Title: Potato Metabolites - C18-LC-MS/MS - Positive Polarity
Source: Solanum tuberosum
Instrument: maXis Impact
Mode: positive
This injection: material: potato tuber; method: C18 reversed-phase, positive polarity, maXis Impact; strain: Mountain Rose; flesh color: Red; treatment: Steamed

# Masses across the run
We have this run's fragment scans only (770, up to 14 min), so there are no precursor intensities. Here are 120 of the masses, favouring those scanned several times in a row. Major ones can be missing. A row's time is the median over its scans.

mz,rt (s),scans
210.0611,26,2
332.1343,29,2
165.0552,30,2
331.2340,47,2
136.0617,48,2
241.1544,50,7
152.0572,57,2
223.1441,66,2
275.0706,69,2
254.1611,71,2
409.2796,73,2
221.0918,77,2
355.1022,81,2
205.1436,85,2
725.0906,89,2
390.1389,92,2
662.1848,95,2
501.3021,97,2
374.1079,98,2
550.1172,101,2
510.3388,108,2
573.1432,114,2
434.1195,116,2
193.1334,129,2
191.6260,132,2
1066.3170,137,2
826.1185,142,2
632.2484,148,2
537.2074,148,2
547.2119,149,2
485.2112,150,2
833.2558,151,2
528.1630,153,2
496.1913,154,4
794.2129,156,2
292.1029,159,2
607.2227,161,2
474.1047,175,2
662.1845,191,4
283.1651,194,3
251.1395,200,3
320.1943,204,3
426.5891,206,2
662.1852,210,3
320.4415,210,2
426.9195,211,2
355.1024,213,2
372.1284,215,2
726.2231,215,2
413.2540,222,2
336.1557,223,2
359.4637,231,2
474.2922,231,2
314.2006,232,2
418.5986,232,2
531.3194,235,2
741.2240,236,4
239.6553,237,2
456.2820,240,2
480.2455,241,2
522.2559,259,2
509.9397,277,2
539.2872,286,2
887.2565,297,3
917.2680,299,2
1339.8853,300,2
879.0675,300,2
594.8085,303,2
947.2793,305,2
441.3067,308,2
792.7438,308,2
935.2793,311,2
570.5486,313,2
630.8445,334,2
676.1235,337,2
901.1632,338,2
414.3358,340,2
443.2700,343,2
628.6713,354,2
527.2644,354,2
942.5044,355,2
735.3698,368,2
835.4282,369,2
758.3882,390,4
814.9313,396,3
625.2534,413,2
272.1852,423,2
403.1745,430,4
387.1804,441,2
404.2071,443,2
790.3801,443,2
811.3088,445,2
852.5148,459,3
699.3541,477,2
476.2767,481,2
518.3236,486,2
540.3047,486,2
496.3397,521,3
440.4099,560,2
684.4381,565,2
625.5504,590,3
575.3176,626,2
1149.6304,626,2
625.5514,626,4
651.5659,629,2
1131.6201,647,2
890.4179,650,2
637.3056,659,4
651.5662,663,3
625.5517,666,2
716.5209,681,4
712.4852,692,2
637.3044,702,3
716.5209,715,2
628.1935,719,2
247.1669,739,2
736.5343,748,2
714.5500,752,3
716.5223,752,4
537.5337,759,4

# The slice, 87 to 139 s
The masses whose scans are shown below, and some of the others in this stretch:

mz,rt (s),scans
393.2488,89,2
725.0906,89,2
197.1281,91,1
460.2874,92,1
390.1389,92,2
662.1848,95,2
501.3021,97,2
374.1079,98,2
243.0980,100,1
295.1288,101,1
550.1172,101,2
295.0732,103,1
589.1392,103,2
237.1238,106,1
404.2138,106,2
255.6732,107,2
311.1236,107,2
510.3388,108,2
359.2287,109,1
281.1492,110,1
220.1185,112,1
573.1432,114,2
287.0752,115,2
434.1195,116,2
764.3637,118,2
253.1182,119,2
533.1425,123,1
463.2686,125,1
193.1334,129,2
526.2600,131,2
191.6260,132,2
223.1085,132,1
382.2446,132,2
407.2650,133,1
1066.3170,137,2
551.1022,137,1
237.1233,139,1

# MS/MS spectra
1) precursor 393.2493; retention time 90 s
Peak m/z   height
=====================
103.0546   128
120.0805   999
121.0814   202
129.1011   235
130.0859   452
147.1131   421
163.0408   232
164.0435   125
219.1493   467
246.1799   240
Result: [M+H]+ of C20H32N4O4; a weak lead is phenylalanylvalyllysine, CC(C)C(NC(=O)C(N)Cc1ccccc1)C(=O)NC(CCCCN)C(=O)O or something close to it. Estimated probability 0.62. Class: Polypeptides.
Peaks: m/z 103.0546 C8H7+; m/z 130.0859 C6H12NO2+; m/z 147.1131 C6H15N2O2+; m/z 219.1493 C13H19N2O+; m/z 246.1799 C11H24N3O3+

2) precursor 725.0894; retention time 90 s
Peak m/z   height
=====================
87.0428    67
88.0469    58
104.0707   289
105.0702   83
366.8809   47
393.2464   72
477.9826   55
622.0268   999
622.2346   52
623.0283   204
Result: Fragments with one fitting formula: 105.0702 C8H9+, 104.0707 C4H10NO2+.

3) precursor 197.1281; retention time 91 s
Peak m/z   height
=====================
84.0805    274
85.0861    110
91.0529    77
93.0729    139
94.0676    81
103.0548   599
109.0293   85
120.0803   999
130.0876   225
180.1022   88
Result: [M+NH4]+ of C10H13NO2; a weak lead is Methyl l-phenylalaninate, COC(=O)C(N)Cc1ccccc1 or something close to it. Estimated probability 0.51.
Peaks: m/z 84.0805 C5H10N+; m/z 103.0548 C8H7+; m/z 180.1022 C10H14NO2+
Possible structures for C10H13NO2 [M+NH4]+ (probability): Methyl l-phenylalaninate, COC(=O)C(N)Cc1ccccc1: 0.40; N-(2-hydroxy-2-phenylethyl)acetamide, CC(=O)NCC(O)c1ccccc1: 0.04; not listed: 0.56

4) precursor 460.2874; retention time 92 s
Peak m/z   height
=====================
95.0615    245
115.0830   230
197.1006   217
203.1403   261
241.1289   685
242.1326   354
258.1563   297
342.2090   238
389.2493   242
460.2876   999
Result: Unassigned.

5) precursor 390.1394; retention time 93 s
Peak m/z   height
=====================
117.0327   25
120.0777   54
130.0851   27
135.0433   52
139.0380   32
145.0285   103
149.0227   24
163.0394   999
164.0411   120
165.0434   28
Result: Ion C16H24NO10+, likely [M+NH4]+ of C16H20O10; structure open. Estimated probability 0.88.
Peaks: m/z 135.0433 C8H7O2+; m/z 145.0285 C9H5O2+; m/z 163.0394 C9H7O3+

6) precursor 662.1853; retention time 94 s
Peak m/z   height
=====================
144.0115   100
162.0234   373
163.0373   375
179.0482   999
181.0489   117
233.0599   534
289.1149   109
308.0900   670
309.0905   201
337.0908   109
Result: Ion C26H36N3O15S+, likely [M+H]+ of C26H35N3O15S; structure open. Estimated probability 0.85.
Peaks: m/z 144.0115 C5H6NO2S+; m/z 162.0234 C8H6N2S+•; m/z 163.0373 C7H5N3O2+•; m/z 181.0489 C9H9O4+; m/z 289.1149 C12H19NO7+•

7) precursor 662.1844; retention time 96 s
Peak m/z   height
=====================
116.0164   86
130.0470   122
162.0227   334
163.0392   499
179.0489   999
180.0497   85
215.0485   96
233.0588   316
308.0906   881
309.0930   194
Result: Ion C26H36N3O15S+, likely [M+H]+ of C26H35N3O15S; structure open. Estimated probability 0.88. Class: Carboxylic acids and derivatives.
Peaks: m/z 116.0164 C4H6NOS+; m/z 162.0227 C5H8NO3S+; m/z 163.0392 C9H7O3+

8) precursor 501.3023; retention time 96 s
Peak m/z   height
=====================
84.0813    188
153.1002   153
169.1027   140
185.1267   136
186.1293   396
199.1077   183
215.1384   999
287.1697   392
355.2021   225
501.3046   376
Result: Ion C22H41N6O7+, likely [M+H]+ of C22H40N6O7; structure open. This scan alone may not settle the call. Estimated probability 0.73.
Peaks: m/z 84.0813 C5H10N+; m/z 153.1002 C6H11N5+•; m/z 199.1077 C9H15N2O3+; m/z 215.1384 C10H19N2O3+; m/z 287.1697 C12H23N4O4+; m/z 501.3046 C22H41N6O7+ (precursor)

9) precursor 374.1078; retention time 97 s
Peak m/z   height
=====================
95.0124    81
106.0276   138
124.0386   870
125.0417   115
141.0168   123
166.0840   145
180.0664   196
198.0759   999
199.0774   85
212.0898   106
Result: Best ion formula, uncertain: C15H20NO10+. This scan alone may not settle the call. Estimated probability 0.73.
Peaks: m/z 95.0124 C5H3O2+; m/z 124.0386 C6H6NO2+; m/z 198.0759 C9H12NO4+

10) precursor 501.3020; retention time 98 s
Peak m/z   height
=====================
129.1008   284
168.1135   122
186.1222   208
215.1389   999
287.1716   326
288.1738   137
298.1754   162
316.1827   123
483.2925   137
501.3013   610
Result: Ion C22H41N6O7+, likely [M+H]+ of C22H40N6O7; structure open. This scan alone may not settle the call. Estimated probability 0.71.
Peaks: m/z 168.1135 C8H14N3O+; m/z 215.1389 C10H19N2O3+; m/z 287.1716 C12H23N4O4+; m/z 298.1754 C14H24N3O4+; m/z 316.1827 C9H26N5O7+; m/z 483.2925 C22H39N6O6+; m/z 501.3013 C22H41N6O7+ (precursor)

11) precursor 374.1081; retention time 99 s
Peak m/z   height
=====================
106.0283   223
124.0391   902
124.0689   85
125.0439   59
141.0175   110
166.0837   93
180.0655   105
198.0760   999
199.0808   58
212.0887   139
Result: Ion C15H20NO10+, likely [M+H]+ of C15H19NO10; structure open. Estimated probability 0.93. Class: Organooxygen compounds.
Peaks: m/z 106.0283 C6H4NO+; m/z 124.0391 C6H6NO2+; m/z 141.0175 C6H5O4+; m/z 180.0655 C9H10NO3+; m/z 198.0760 C9H12NO4+
Possible structures for C15H19NO10 [M+H]+ (probability): O=C(OCC(O)COC1OC(C(=O)O)C(O)C(O)C1O)c1cccnc1 (in silico): 0.15; O=C(OCC(CO)OC1OC(C(=O)O)C(O)C(O)C1O)c1cccnc1 (in silico): 0.06; not listed: 0.79

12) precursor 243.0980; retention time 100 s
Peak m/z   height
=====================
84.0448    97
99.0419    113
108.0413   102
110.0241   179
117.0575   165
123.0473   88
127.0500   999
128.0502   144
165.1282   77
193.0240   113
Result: Ion C10H15N2O5+, likely [M+H]+ of C10H14N2O5; structure open. Estimated probability 0.90.
Peaks: m/z 84.0448 C4H6NO+; m/z 110.0241 C5H4NO2+; m/z 117.0575 C8H7N+•; m/z 127.0500 C5H7N2O2+; m/z 128.0502 C9H6N+
Possible structures for C10H14N2O5 [M+H]+ (probability): Thymidine, Cc1cn(C2CC(O)C(CO)O2)c(=O)[nH]c1=O: 0.26; Cc1cn(CC2COC(CO)O2)c(=O)[nH]c1=O: 0.04; Cc1cn(C2CC(O)C(O)CO2)c(=O)[nH]c1=O: 0.03; not listed: 0.67

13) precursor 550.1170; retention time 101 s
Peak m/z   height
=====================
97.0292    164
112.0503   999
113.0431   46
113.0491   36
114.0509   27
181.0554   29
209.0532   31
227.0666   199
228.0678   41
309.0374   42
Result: [M+H]+ of C18H24N5O13P; a weak lead is Nc1ccn(C2OC(COP(=O)(O)OC3C(O)C(CO)OC3n3ccc(=O)[nH]c3=O)C(O)C2O)c(=O)n1 or something close to it. Estimated probability 0.52.
Peaks: m/z 97.0292 C5H5O2+; m/z 112.0503 C4H6N3O+

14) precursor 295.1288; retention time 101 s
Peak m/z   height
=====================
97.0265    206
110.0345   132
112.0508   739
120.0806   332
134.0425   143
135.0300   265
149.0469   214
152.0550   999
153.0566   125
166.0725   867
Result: Ion C14H19N2O5+, likely [M+H]+ of C14H18N2O5; structure open. This scan alone may not settle the call. Estimated probability 0.75.
Peaks: m/z 149.0469 C8H7NO2+•; m/z 152.0550 C4H10NO5+; m/z 166.0725 C8H10N2O2+•

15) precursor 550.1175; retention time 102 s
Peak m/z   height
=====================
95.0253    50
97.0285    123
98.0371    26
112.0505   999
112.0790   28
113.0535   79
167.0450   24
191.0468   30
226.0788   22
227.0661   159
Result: The ion is C18H25N5O13P+. Estimated probability 0.99. Class: Pyrimidine nucleotides.
Peaks: m/z 97.0285 C5H5O2+; m/z 112.0505 C4H6N3O+; m/z 227.0661 C9H11N2O5+

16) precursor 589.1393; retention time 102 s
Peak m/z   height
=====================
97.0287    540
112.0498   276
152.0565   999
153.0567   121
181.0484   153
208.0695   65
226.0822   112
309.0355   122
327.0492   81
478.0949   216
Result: [M+H]+ of C19H25N8O12P; a weak lead is Nc1ccn(C2OC(COP(=O)(O)OC3C(CO)OC(n4cnc5c(=O)[nH]c(N)nc54)C3O)C(O)C2O)c(=O)n1 or something close to it. Estimated probability 0.52.
Peaks: m/z 97.0287 C5H5O2+; m/z 112.0498 C4H6N3O+; m/z 152.0565 C5H6N5O+
Possible structures for C19H25N8O12P [M+H]+ (probability): Nc1ccn(C2OC(COP(=O)(O)OC3C(CO)OC(n4cnc5c(=O)[nH]c(N)nc54)C3O)C(O)C2O)c(=O)n1: 0.14; N=c1ccn(C2OC(CO)C(O)C2OP(=O)(O)OCC2OC(n3cnc4c(O)nc(=N)[nH]c43)C(O)C2O)c(O)n1: 0.12; Nc1ccn(C2OC(CO)C(OP(=O)(O)OCC3OC(n4cnc5c(=O)[nH]c(N)nc54)C(O)C3O)C2O)c(=O)n1: 0.06; not listed: 0.68

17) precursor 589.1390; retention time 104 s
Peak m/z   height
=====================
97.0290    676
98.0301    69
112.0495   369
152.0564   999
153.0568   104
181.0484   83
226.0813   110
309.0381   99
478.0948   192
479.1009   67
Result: [M+H]+ of C19H25N8O12P; a weak lead is Nc1ccn(C2OC(COP(=O)(O)OC3C(CO)OC(n4cnc5c(=O)[nH]c(N)nc54)C3O)C(O)C2O)c(=O)n1 or something close to it. Estimated probability 0.52.
Peaks: m/z 97.0290 C5H5O2+; m/z 112.0495 C4H6N3O+; m/z 152.0564 C5H6N5O+
Possible structures for C19H25N8O12P [M+H]+ (probability): Nc1ccn(C2OC(COP(=O)(O)OC3C(CO)OC(n4cnc5c(=O)[nH]c(N)nc54)C3O)C(O)C2O)c(=O)n1: 0.14; N=c1ccn(C2OC(CO)C(O)C2OP(=O)(O)OCC2OC(n3cnc4c(O)nc(=N)[nH]c43)C(O)C2O)c(O)n1: 0.12; Nc1ccn(C2OC(CO)C(OP(=O)(O)OCC3OC(n4cnc5c(=O)[nH]c(N)nc54)C(O)C3O)C2O)c(=O)n1: 0.06; not listed: 0.68

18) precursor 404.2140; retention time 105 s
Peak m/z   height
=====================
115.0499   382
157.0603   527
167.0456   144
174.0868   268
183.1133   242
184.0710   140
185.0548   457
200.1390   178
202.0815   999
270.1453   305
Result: Ion C16H30N5O7+, likely [M+H]+ of C16H29N5O7; structure open. Estimated probability 0.98.
Peaks: m/z 115.0499 C4H7N2O2+; m/z 157.0603 C6H9N2O3+; m/z 167.0456 C7H7N2O3+; m/z 174.0868 C6H12N3O3+; m/z 183.1133 C9H15N2O2+; m/z 184.0710 C7H10N3O3+; m/z 185.0548 C7H9N2O4+; m/z 200.1390 C9H18N3O2+; m/z 202.0815 C7H12N3O4+; m/z 270.1453 C12H20N3O4+
Possible structures for C16H29N5O7 [M+H]+ (probability): CC(C)CC(NC(=O)C(CC(N)=O)NC(=O)C(N)CO)C(=O)NC(C)C(=O)O (in silico): 0.12; CCC(C)C(NC(=O)C(CC(N)=O)NC(=O)C(N)CO)C(=O)NC(C)C(=O)O (in silico): 0.04; not listed: 0.84

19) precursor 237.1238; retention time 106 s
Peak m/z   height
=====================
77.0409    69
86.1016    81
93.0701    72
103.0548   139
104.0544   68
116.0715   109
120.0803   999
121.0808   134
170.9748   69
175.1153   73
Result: Ion C12H17N2O3+, likely [M+H]+ of C12H16N2O3; structure open. Estimated probability 0.82.
Peaks: m/z 93.0701 C7H9+; m/z 103.0548 C8H7+

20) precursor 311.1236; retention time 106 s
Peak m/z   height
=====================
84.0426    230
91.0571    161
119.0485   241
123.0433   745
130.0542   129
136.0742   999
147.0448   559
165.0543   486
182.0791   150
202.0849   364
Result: The ion is C14H19N2O6+. This scan alone may not settle the call. Estimated probability 0.98.
Peaks: m/z 119.0485 C8H7O+; m/z 123.0433 C7H7O2+; m/z 147.0448 C9H7O2+; m/z 165.0543 C9H9O3+; m/z 202.0849 C12H12NO2+

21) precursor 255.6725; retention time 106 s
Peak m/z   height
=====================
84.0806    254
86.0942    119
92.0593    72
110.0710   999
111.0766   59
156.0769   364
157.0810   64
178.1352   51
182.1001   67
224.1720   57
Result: Not annotated.

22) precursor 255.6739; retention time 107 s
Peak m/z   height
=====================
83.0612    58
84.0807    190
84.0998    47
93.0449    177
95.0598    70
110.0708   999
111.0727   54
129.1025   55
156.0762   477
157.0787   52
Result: No confident match or formula.

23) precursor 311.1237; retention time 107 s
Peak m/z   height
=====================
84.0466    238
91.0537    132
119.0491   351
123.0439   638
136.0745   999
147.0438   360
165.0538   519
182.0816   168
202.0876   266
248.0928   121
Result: Likely Glutamyltyrosine, NC(CCC(=O)NC(Cc1ccc(O)cc1)C(=O)O)C(=O)O (C14H18N2O6, [M+H]+). Estimated probability 0.76.
Peaks: m/z 91.0537 C7H7+ benzyl/tropylium; m/z 119.0491 C8H7O+; m/z 123.0439 C7H7O2+; m/z 136.0745 C8H10NO+ tyrosine immonium; m/z 147.0438 C9H7O2+; m/z 165.0538 C9H9O3+ from *C(Cc1ccc(O)cc1)C(=O)O; m/z 182.0816 C9H12NO3+ from *NC(Cc1ccc(O)cc1)C(=O)O; m/z 248.0928 C13H14NO4+
Possible structures for C14H18N2O6 [M+H]+ (probability): Glutamyltyrosine, NC(CCC(=O)NC(Cc1ccc(O)cc1)C(=O)O)C(=O)O: 0.76; not listed: 0.24

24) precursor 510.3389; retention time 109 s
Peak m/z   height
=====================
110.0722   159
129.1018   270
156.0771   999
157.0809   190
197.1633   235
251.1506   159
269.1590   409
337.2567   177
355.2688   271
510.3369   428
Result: Ion C24H44N7O5+, likely [M+H]+ of C24H43N7O5; structure open. Estimated probability 0.96.
Peaks: m/z 156.0771 C6H10N3O2+; m/z 251.1506 C12H19N4O2+; m/z 355.2688 C18H35N4O3+; m/z 510.3369 C24H44N7O5+ (precursor)

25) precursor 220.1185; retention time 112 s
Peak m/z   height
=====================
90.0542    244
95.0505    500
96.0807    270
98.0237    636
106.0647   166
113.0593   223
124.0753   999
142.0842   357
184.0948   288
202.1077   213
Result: Likely pantothenic acid, CC(C)(CO)C(O)C(=O)NCCC(=O)O (C9H17NO5, [M+H]+). Estimated probability 0.73.
Peaks: m/z 90.0542 C3H8NO2+; m/z 96.0807 C6H10N+; m/z 98.0237 C4H4NO2+; m/z 106.0647 C7H8N+; m/z 113.0593 C6H9O2+; m/z 124.0753 C7H10NO+; m/z 202.1077 C9H16NO4+
Possible structures for C9H17NO5 [M+H]+ (probability): pantothenic acid, CC(C)(CO)C(O)C(=O)NCCC(=O)O: 0.73; not listed: 0.27

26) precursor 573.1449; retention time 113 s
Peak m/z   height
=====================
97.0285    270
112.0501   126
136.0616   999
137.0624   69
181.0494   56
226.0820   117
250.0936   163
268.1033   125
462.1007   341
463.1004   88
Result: Ion C19H26N8O11P+, likely [M+H]+ of C19H25N8O11P; structure open. Estimated probability 0.99.
Peaks: m/z 97.0285 C5H5O2+; m/z 112.0501 C4H6N3O+; m/z 136.0616 C5H6N5+; m/z 181.0494 C9H9O4+
Possible structures for C19H25N8O11P [M+H]+ (probability): Nc1ccn(C2OC(COP(=O)(O)OC3C(CO)OC(n4cnc5c(N)ncnc54)C3O)C(O)C2O)c(=O)n1: 0.17; Nc1ccn(C2OC(COP(=O)(O)OC3C(O)C(CO)OC3n3cnc4c(N)ncnc43)C(O)C2O)c(=O)n1: 0.15; Nc1ccn(C2OC(CO)C(O)C2OP(=O)(O)OCC2OC(n3cnc4c(N)ncnc43)C(O)C2O)c(=O)n1: 0.13; CpA, Nc1ccn(C2OC(CO)C(OP(=O)(O)OCC3OC(n4cnc5c(N)ncnc54)C(O)C3O)C2O)c(=O)n1: 0.05; not listed: 0.50

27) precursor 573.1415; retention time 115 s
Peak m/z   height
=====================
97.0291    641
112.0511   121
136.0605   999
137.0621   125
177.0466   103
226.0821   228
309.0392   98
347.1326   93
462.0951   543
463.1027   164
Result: Ion C19H26N8O11P+, likely [M+H]+ of C19H25N8O11P; structure open. Estimated probability 0.93.
Peaks: m/z 97.0291 C5H5O2+; m/z 136.0605 C4H10NO4+
Possible structures for C19H25N8O11P [M+H]+ (probability): Nc1ccn(C2OC(COP(=O)(O)OC3C(CO)OC(n4cnc5c(N)ncnc54)C3O)C(O)C2O)c(=O)n1: 0.17; Nc1ccn(C2OC(COP(=O)(O)OC3C(O)C(CO)OC3n3cnc4c(N)ncnc43)C(O)C2O)c(=O)n1: 0.15; Nc1ccn(C2OC(CO)C(O)C2OP(=O)(O)OCC2OC(n3cnc4c(N)ncnc43)C(O)C2O)c(=O)n1: 0.13; CpA, Nc1ccn(C2OC(CO)C(OP(=O)(O)OCC3OC(n4cnc5c(N)ncnc54)C(O)C3O)C2O)c(=O)n1: 0.05; not listed: 0.50

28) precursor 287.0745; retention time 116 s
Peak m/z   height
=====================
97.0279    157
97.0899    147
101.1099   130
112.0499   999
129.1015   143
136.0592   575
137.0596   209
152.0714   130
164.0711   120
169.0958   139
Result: Fragments with one fitting formula: 112.0499 C4H6N3O+.

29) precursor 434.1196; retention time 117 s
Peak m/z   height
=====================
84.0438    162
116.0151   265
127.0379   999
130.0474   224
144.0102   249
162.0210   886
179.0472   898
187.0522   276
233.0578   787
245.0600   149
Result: Ion C16H24N3O9S+, likely [M+H]+ of C16H23N3O9S; structure open. Estimated probability 0.96. Class: Carboxylic acids and derivatives.
Peaks: m/z 84.0438 C4H6NO+; m/z 127.0379 C6H7O3+; m/z 144.0102 C5H6NO2S+

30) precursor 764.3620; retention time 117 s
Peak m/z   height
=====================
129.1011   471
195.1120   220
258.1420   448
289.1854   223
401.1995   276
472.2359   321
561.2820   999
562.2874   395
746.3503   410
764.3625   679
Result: [M+H]+ of C31H53N7O15; a weak lead is CC(=O)NC1C(O)OC(CO)C(O)C1OC(C)C(=O)NC(C)C(=O)NC(CCC(=O)NC(CCCCN)C(=O)NC(C)C(=O)NC(C)C(=O)O)C(=O)O or something close to it. Estimated probability 0.53. Class: Polypeptides.
Peaks: m/z 195.1120 C10H15N2O2+; m/z 258.1420 C9H18N6O3+•; m/z 764.3625 C31H54N7O15+ (precursor)
Possible structures for C31H53N7O15 [M+H]+ (probability): CC(=O)NC1C(O)OC(CO)C(O)C1OC(C)C(=O)NC(C)C(=O)NC(CCC(=O)NC(CCCCN)C(=O)NC(C)C(=O)NC(C)C(=O)O)C(=O)O: 0.42; not listed: 0.58

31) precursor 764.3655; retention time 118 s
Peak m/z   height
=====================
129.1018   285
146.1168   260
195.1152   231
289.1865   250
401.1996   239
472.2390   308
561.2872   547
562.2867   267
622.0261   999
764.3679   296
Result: The ion is C31H54N7O15+. This scan alone may not settle the call. Estimated probability 0.97.
Peaks: m/z 146.1168 C7H16NO2+; m/z 289.1865 C12H25N4O4+; m/z 561.2872 C23H41N6O10+; m/z 562.2867 C26H44NO12+; m/z 764.3679 C31H54N7O15+ (precursor)

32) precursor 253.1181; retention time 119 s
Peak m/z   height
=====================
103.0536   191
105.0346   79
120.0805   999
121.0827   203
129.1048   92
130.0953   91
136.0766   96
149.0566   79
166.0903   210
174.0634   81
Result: Ion C12H17N2O4+, likely [M+H]+ of C12H16N2O4; structure open. Estimated probability 0.89.
Peaks: m/z 103.0536 C8H7+

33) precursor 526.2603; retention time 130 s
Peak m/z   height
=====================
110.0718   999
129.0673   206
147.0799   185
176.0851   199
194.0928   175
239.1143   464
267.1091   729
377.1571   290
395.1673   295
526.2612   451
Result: Ion C22H36N7O8+, likely [M+H]+ of C22H35N7O8; structure open. Estimated probability 0.88. Class: Polypeptides.
Peaks: m/z 110.0718 C5H8N3+; m/z 147.0799 C10H11O+; m/z 194.0928 C9H12N3O2+; m/z 239.1143 C10H15N4O3+; m/z 267.1091 C11H15N4O4+; m/z 526.2612 C22H36N7O8+ (precursor)
Possible structures for C22H35N7O8 [M+H]+ (probability): CC(C)CC(NC(=O)C(CCC(N)=O)NC(=O)C(CCC(=O)O)NC(=O)C(N)Cc1cnc[nH]1)C(=O)O (in silico): 0.09; CCC(C)C(NC(=O)C(CCC(N)=O)NC(=O)C(CCC(=O)O)NC(=O)C(N)Cc1cnc[nH]1)C(=O)O (in silico): 0.05; not listed: 0.86

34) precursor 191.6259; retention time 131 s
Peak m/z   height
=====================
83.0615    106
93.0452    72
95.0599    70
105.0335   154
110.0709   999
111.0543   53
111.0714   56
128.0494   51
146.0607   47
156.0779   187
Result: No annotation.

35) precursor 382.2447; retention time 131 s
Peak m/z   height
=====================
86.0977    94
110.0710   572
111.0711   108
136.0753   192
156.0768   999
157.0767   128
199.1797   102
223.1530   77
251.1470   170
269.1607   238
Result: [M+H]+ of C18H31N5O4; a weak lead is CCC(C)C(NC(=O)C(N)CC(C)C)C(=O)NC(Cc1cnc[nH]1)C(=O)O or something close to it. Estimated probability 0.52.
Peaks: m/z 110.0710 C5H8N3+; m/z 136.0753 C8H10NO+; m/z 156.0768 C6H10N3O2+; m/z 157.0767 C10H9N2+; m/z 199.1797 C11H23N2O+; m/z 269.1607 C12H21N4O3+

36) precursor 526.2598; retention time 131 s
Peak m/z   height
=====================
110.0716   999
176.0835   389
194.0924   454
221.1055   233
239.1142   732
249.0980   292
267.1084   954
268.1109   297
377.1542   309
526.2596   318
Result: Ion C22H36N7O8+, likely [M+H]+ of C22H35N7O8; structure open. Estimated probability 0.89. Class: Polypeptides.
Peaks: m/z 110.0716 C5H8N3+; m/z 176.0835 C11H12O2+•; m/z 194.0924 C9H12N3O2+; m/z 221.1055 C12H15NO3+•; m/z 239.1142 C10H15N4O3+; m/z 249.0980 C11H13N4O3+; m/z 526.2596 C22H36N7O8+ (precursor)
Possible structures for C22H35N7O8 [M+H]+ (probability): CC(C)CC(NC(=O)C(CCC(N)=O)NC(=O)C(CCC(=O)O)NC(=O)C(N)Cc1cnc[nH]1)C(=O)O (in silico): 0.09; CCC(C)C(NC(=O)C(CCC(N)=O)NC(=O)C(CCC(=O)O)NC(=O)C(N)Cc1cnc[nH]1)C(=O)O (in silico): 0.05; not listed: 0.86

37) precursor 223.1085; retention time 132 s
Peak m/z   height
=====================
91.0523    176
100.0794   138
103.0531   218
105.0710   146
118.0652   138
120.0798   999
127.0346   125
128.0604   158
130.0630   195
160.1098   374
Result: Best ion formula, uncertain: C11H15N2O3+.

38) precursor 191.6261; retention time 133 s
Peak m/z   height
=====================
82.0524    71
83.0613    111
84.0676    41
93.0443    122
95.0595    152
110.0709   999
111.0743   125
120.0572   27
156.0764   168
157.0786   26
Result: Not annotated.

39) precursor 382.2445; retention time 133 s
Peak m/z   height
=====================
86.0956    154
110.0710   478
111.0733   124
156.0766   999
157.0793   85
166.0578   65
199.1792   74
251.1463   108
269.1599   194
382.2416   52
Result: [M+H]+ of C18H31N5O4; a weak lead is CCC(C)C(NC(=O)C(N)CC(C)C)C(=O)NC(Cc1cnc[nH]1)C(=O)O or something close to it. Estimated probability 0.52.
Peaks: m/z 86.0956 C5H12N+; m/z 110.0710 C5H8N3+; m/z 156.0766 C6H10N3O2+; m/z 269.1599 C12H21N4O3+; m/z 382.2416 C18H32N5O4+ (precursor)

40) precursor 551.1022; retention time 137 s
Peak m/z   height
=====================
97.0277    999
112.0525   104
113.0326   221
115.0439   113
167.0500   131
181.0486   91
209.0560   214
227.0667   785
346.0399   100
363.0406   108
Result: Ion C18H24N4O14P+, likely [M+H]+ of C18H23N4O14P; structure open. Estimated probability 0.74. Class: Pyrimidine nucleotides.
Peaks: m/z 97.0277 C5H5O2+; m/z 346.0399 C12H12NO11+
Possible structures for C18H23N4O14P [M+H]+ (probability): Uridylyl-(3',5')-uridine, O=c1ccn(C2OC(COP(=O)(O)OC3C(CO)OC(n4ccc(=O)[nH]c4=O)C3O)C(O)C2O)c(=O)[nH]1: 0.39; O=c1ccn(C2OC(COP(=O)(O)OC3C(O)C(CO)OC3n3ccc(=O)[nH]c3=O)C(O)C2O)c(=O)[nH]1: 0.14; O=c1ccn(C2OC(COP(=O)(O)OCC3OC(n4ccc(=O)[nH]c4=O)C(O)C3O)C(O)C2O)c(=O)[nH]1: 0.13; not listed: 0.34

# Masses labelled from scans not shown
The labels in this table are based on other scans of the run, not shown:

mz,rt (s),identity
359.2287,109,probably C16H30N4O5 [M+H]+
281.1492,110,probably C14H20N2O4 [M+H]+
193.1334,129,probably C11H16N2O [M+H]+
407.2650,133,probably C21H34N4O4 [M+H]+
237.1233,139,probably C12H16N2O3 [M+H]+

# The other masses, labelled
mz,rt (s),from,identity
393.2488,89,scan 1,"tentatively phenylalanylvalyllysine or an isomer, C20H32N4O4 [M+H]+"
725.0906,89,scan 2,not assigned
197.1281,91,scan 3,"tentatively Methyl l-phenylalaninate or an isomer, C10H13NO2 [M+NH4]+"
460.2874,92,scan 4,not assigned
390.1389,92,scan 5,probably C16H20O10 [M+NH4]+
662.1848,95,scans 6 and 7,probably C26H35N3O15S [M+H]+
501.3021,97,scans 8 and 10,probably C22H40N6O7 [M+H]+
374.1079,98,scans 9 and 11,probably C15H19NO10 [M+H]+
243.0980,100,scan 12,probably C10H14N2O5 [M+H]+
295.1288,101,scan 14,probably C14H18N2O5 [M+H]+
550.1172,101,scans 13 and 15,"tentatively Nc1ccn(C2OC(COP(=O)(O)OC3C(O)C(CO)OC3n3ccc(=O)[nH]c3=O)C(O)C2O)c(=O)n1 or an isomer, C18H24N5O13P [M+H]+"
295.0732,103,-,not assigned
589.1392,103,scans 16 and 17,"tentatively Nc1ccn(C2OC(COP(=O)(O)OC3C(CO)OC(n4cnc5c(=O)[nH]c(N)nc54)C3O)C(O)C2O)c(=O)n1 or an isomer, C19H25N8O12P [M+H]+"
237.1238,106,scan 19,probably C12H16N2O3 [M+H]+
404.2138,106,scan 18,probably C16H29N5O7 [M+H]+
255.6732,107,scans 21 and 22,not assigned
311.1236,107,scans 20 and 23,"likely Glutamyltyrosine, C14H18N2O6 [M+H]+"
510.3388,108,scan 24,probably C24H43N7O5 [M+H]+
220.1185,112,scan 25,"likely pantothenic acid, C9H17NO5 [M+H]+"
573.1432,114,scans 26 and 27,probably C19H25N8O11P [M+H]+
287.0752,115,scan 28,not assigned
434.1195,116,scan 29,probably C16H23N3O9S [M+H]+
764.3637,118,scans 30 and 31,"tentatively CC(=O)NC1C(O)OC(CO)C(O)C1OC(C)C(=O)NC(C)C(=O)NC(CCC(=O)NC(CCCCN)C(=O)NC(C)C(=O)NC(C)C(=O)O)C(=O)O or an isomer, C31H53N7O15 [M+H]+"
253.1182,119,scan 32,probably C12H16N2O4 [M+H]+
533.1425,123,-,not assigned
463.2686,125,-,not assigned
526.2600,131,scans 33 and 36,probably C22H35N7O8 [M+H]+
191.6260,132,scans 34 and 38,not assigned
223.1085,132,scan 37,tentatively C11H15N2O3+
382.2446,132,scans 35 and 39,"tentatively CCC(C)C(NC(=O)C(N)CC(C)C)C(=O)NC(Cc1cnc[nH]1)C(=O)O or an isomer, C18H31N5O4 [M+H]+"
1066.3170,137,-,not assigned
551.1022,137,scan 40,probably C18H23N4O14P [M+H]+